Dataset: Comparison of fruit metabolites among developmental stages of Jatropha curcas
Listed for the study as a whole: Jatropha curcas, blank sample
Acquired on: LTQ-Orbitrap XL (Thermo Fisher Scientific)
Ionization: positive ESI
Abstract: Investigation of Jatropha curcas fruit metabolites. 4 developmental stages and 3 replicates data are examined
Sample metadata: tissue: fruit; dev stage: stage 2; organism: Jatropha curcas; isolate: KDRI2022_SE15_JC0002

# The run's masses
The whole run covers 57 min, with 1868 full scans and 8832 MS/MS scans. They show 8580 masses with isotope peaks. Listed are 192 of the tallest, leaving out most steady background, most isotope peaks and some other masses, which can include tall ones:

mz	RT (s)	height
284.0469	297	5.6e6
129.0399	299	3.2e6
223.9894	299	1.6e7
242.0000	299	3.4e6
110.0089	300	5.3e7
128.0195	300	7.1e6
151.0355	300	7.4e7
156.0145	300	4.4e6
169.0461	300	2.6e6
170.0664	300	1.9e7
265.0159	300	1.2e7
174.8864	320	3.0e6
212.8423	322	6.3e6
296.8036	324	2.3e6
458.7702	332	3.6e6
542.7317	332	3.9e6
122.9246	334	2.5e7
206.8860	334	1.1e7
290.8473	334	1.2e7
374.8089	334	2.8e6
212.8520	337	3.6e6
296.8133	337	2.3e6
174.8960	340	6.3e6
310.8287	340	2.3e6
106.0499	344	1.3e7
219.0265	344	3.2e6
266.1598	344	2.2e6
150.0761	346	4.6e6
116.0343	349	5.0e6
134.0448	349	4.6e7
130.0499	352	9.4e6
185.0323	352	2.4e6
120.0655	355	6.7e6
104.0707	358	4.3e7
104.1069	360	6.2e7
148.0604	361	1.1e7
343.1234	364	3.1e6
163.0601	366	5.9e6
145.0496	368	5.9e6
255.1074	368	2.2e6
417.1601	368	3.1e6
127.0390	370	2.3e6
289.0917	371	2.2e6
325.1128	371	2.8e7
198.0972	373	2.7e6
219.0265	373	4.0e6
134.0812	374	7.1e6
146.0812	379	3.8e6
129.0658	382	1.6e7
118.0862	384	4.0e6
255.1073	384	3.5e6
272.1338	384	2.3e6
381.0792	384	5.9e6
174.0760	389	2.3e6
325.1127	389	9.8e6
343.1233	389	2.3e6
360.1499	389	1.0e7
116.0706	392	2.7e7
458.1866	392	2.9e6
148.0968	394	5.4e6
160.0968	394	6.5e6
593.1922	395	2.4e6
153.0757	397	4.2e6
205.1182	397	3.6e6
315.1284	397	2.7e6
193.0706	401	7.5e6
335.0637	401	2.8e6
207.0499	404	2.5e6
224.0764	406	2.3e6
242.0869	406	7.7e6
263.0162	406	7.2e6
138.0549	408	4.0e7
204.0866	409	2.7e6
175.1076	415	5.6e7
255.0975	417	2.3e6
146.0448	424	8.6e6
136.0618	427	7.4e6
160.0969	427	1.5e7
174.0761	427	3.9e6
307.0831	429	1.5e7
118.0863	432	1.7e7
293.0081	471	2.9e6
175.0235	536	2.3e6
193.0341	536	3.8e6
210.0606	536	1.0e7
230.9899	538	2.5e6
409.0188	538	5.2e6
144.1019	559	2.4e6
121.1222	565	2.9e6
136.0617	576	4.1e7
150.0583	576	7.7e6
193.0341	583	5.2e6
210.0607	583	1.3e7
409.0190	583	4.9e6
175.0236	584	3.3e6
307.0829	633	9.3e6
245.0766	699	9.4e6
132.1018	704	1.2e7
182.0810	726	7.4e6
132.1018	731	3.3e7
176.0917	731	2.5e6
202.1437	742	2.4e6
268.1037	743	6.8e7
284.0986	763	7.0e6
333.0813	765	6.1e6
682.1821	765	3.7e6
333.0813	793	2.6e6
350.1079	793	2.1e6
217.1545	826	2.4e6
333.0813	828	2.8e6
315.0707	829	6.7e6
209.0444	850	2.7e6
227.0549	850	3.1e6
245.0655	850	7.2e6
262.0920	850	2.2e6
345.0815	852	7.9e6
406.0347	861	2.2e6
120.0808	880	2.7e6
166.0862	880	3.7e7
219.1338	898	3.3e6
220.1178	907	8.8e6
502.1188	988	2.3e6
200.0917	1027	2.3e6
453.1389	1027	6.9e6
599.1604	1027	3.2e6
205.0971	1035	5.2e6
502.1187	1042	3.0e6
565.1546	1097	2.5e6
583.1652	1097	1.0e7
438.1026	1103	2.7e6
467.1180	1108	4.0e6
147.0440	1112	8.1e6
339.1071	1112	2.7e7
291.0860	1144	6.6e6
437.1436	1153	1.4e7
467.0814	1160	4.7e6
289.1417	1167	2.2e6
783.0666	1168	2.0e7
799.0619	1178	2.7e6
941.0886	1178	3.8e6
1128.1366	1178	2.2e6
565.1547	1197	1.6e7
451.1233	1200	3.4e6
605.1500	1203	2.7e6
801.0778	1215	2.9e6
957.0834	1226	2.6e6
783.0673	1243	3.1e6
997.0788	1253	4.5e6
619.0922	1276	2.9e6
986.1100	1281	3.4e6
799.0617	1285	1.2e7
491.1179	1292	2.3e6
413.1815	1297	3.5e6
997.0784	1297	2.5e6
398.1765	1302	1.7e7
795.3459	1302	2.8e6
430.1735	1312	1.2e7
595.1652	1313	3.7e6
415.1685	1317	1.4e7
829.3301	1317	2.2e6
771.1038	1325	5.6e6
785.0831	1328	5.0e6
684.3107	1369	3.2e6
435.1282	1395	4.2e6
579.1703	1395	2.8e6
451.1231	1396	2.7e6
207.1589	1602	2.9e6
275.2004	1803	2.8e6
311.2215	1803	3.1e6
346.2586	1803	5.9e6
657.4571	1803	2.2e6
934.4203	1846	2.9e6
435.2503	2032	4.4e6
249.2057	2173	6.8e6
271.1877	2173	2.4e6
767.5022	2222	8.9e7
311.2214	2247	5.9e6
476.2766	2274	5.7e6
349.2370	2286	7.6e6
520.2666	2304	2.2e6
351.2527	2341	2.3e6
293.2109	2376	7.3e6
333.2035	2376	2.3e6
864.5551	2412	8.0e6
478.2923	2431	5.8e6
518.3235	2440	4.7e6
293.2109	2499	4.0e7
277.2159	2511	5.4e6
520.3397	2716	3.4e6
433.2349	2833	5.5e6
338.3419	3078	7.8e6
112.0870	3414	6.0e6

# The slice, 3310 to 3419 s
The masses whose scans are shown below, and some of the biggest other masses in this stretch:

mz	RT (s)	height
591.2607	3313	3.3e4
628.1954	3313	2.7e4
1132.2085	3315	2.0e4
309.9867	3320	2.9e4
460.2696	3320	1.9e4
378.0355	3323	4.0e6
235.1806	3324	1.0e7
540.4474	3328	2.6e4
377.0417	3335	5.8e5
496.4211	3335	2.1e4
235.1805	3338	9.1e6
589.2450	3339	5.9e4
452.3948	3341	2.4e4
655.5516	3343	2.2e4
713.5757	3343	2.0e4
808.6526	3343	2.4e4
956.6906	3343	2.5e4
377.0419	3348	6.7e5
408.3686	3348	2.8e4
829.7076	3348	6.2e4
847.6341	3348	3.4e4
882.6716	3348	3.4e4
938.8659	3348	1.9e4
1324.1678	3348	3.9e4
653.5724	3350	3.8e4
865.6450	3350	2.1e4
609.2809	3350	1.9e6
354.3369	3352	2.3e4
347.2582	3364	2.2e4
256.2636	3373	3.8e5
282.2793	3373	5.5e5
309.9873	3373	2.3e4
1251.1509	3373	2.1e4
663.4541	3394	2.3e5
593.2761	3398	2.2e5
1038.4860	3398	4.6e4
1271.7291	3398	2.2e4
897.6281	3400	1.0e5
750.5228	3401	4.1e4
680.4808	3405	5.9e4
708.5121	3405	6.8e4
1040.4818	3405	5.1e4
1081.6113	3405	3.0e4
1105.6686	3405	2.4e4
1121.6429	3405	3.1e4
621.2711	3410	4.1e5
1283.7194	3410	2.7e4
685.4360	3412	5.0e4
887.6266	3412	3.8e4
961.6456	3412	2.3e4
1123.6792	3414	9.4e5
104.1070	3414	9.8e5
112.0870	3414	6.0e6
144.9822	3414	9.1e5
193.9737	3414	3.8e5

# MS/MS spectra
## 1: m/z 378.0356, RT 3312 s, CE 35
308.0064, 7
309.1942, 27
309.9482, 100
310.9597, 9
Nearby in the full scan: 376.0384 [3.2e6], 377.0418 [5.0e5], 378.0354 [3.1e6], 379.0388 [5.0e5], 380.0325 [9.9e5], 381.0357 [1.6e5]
Likely inorganic or metal-containing ion. This scan alone may not settle the call. Estimated probability 0.78.

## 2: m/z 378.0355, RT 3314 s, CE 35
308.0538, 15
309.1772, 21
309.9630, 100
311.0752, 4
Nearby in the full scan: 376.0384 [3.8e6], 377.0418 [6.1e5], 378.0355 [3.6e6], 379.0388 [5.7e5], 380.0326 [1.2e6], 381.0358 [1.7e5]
Likely inorganic or metal-containing ion. This scan alone may not settle the call. Estimated probability 0.78.

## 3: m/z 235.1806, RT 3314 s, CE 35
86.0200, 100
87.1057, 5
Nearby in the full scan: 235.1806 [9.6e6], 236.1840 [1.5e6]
Ion formula probably C14H23N2O+. Much of the strong signal is not assigned to this ion.

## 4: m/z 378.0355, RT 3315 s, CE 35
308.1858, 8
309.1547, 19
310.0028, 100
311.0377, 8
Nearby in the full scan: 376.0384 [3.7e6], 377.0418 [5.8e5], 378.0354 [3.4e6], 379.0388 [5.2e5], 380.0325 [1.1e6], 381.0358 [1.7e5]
Likely inorganic or metal-containing ion. This scan alone may not settle the call. Estimated probability 0.78.

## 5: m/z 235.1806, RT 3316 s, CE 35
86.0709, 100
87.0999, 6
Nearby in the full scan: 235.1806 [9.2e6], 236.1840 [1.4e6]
Ion formula probably C14H23N2O+. Much of the strong signal is not assigned to this ion.

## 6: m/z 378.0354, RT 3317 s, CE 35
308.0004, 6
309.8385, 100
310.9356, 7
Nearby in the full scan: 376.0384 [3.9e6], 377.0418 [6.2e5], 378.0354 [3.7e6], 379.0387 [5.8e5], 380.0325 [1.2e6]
Likely inorganic or metal-containing ion. This scan alone may not settle the call. Estimated probability 0.78.

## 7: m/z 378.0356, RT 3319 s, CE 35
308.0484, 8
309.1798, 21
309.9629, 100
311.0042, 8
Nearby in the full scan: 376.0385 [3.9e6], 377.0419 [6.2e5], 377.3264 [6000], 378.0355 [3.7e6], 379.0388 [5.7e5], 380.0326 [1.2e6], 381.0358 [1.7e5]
Likely inorganic or metal-containing ion. This scan alone may not settle the call. Estimated probability 0.78.

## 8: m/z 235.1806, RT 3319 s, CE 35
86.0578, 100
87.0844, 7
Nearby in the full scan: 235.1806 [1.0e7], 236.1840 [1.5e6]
Ion formula probably C14H23N2O+. Much of the strong signal is not assigned to this ion.

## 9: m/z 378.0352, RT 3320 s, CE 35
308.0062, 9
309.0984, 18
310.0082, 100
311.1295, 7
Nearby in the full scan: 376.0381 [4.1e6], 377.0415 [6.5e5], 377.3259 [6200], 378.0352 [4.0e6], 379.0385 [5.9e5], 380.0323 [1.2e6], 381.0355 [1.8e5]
Likely inorganic or metal-containing ion. This scan alone may not settle the call. Estimated probability 0.78.

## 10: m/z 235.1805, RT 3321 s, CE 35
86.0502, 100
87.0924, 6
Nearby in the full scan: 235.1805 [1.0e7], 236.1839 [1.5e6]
Ion formula probably C14H23N2O+. Much of the strong signal is not assigned to this ion.

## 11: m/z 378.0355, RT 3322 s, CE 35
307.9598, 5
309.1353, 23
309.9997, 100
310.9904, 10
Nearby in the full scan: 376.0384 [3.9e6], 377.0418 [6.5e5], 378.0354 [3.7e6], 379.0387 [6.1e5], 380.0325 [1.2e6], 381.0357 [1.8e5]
Likely inorganic or metal-containing ion. This scan alone may not settle the call. Estimated probability 0.78.

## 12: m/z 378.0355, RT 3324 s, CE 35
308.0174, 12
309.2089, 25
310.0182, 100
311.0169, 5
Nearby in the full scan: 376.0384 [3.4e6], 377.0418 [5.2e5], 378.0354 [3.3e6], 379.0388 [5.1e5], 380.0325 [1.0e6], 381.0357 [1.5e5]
Likely inorganic or metal-containing ion. This scan alone may not settle the call. Estimated probability 0.78.

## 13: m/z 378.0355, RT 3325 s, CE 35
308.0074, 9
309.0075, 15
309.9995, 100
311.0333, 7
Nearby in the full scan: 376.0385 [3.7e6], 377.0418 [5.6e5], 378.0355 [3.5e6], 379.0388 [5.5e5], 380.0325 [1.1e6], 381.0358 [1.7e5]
Likely inorganic or metal-containing ion. This scan alone may not settle the call. Estimated probability 0.78.

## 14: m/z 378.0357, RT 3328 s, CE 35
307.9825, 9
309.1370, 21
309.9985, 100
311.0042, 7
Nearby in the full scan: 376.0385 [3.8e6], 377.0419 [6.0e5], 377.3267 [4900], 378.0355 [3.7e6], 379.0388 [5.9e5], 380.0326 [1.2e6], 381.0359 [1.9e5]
Likely inorganic or metal-containing ion. This scan alone may not settle the call. Estimated probability 0.78.

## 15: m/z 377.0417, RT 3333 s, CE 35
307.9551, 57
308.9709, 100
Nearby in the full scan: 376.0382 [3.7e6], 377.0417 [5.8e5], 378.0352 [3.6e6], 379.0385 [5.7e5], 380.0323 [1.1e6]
Likely inorganic or metal-containing ion. This scan alone may not settle the call. Estimated probability 0.78.

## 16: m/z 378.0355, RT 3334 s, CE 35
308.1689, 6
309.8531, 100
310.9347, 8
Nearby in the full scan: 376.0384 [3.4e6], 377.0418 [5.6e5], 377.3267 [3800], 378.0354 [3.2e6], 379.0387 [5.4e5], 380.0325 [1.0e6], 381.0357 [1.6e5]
Likely inorganic or metal-containing ion. This scan alone may not settle the call. Estimated probability 0.78.

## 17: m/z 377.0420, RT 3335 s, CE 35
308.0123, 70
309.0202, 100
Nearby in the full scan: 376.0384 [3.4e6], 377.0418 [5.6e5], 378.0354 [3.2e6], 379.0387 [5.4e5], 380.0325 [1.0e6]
Likely inorganic or metal-containing ion. This scan alone may not settle the call. Estimated probability 0.78.

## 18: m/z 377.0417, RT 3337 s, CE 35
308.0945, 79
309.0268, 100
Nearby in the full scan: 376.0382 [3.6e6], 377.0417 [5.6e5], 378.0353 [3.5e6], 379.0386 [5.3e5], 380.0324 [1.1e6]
Likely inorganic or metal-containing ion. This scan alone may not settle the call. Estimated probability 0.78.

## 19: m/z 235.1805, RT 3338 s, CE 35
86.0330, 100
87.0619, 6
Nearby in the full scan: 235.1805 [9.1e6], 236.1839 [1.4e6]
Ion formula probably C14H23N2O+. Much of the strong signal is not assigned to this ion.

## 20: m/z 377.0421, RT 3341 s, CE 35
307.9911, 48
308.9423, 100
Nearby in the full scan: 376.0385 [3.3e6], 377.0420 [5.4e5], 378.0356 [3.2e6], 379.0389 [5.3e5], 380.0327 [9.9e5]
Likely inorganic or metal-containing ion. This scan alone may not settle the call. Estimated probability 0.78.

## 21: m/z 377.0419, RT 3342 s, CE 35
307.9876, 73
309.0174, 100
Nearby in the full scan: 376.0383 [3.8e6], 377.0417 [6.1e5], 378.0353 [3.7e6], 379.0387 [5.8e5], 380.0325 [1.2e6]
Likely inorganic or metal-containing ion. This scan alone may not settle the call. Estimated probability 0.78.

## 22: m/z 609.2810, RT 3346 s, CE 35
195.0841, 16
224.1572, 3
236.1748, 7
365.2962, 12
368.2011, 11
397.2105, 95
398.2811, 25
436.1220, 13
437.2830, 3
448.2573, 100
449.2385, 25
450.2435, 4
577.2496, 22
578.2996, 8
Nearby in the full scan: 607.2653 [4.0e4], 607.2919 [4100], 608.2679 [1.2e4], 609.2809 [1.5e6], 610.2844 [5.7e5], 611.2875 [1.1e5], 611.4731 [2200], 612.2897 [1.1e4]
Tentatively Reserpine, COC(=O)C1C2CC3c4[nH]c5cc(OC)ccc5c4CCN3CC2CC(OC(=O)c2cc(OC)c(OC)c(OC)c2)C1OC or a related isomer (C33H40N2O9, [M+H]+). Estimated probability 0.52.
Annotated peaks:
- 577.2496: C32H37N2O8+ loss of CH4O
- 397.2105: C23H29N2O4+
- 368.2011: C26H26NO+
- 365.2962: C25H37N2+
Possible structures for C33H40N2O9 [M+H]+ (probability):
- 0.32 Reserpine, COC(=O)C1C2CC3c4[nH]c5cc(OC)ccc5c4CCN3CC2CC(OC(=O)c2cc(OC)c(OC)c(OC)c2)C1OC
- 0.08 Methoserpidine, COC(=O)C1C2CC3c4[nH]c5ccc(OC)cc5c4CCN3CC2CC(OC(=O)c2cc(OC)c(OC)c(OC)c2)C1OC
- 0.60 none of these

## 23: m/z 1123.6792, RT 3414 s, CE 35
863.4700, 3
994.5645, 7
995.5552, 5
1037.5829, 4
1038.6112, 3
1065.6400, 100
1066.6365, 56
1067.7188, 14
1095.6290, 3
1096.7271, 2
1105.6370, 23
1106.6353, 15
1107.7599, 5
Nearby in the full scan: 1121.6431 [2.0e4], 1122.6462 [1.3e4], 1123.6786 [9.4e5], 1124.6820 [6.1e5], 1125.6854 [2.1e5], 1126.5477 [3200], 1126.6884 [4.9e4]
Ion formula probably C60H92N8NaO11+.

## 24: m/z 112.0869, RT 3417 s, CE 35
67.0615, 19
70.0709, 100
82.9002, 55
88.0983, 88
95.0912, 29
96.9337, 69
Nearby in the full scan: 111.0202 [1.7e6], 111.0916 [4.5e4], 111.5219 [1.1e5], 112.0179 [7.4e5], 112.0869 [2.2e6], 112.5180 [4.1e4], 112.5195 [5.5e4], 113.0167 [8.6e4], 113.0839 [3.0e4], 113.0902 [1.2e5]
Ion formula probably C5H10N3+.

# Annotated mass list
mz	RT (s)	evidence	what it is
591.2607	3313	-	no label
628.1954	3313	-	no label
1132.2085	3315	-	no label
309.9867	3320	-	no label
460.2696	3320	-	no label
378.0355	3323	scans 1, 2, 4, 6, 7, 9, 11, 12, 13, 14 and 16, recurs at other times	probably an inorganic or metal-containing ion (perhaps background, or a peak's tail)
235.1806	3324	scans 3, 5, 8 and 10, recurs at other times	tentatively C14H23N2O+ (the spectrum may be mixed) (perhaps background, or a peak's tail)
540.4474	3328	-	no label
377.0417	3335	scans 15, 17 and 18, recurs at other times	probably an inorganic or metal-containing ion (perhaps background, or a peak's tail)
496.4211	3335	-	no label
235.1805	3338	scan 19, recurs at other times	tentatively C14H23N2O+ (the spectrum may be mixed) (perhaps background, or a peak's tail)
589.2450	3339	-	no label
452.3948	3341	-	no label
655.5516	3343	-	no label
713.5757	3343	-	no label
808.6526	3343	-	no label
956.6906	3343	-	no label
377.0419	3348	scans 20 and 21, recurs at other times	probably an inorganic or metal-containing ion (perhaps background, or a peak's tail)
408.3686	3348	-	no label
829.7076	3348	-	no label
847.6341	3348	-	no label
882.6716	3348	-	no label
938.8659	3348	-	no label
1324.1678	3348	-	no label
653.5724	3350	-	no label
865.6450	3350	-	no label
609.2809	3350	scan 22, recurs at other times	tentatively Reserpine or an isomer, C33H40N2O9 [M+H]+, often an added standard (perhaps background, or a peak's tail)
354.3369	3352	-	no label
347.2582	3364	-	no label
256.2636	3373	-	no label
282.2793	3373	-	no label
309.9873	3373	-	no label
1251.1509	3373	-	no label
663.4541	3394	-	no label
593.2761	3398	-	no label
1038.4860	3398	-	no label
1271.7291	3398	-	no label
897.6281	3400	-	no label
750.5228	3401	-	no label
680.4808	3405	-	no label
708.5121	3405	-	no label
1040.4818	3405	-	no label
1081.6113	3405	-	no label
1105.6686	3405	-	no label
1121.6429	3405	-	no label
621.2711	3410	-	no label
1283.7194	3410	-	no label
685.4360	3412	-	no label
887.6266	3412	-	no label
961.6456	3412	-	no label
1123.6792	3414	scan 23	tentatively C60H92N8NaO11+
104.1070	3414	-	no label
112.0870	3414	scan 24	tentatively C5H10N3+
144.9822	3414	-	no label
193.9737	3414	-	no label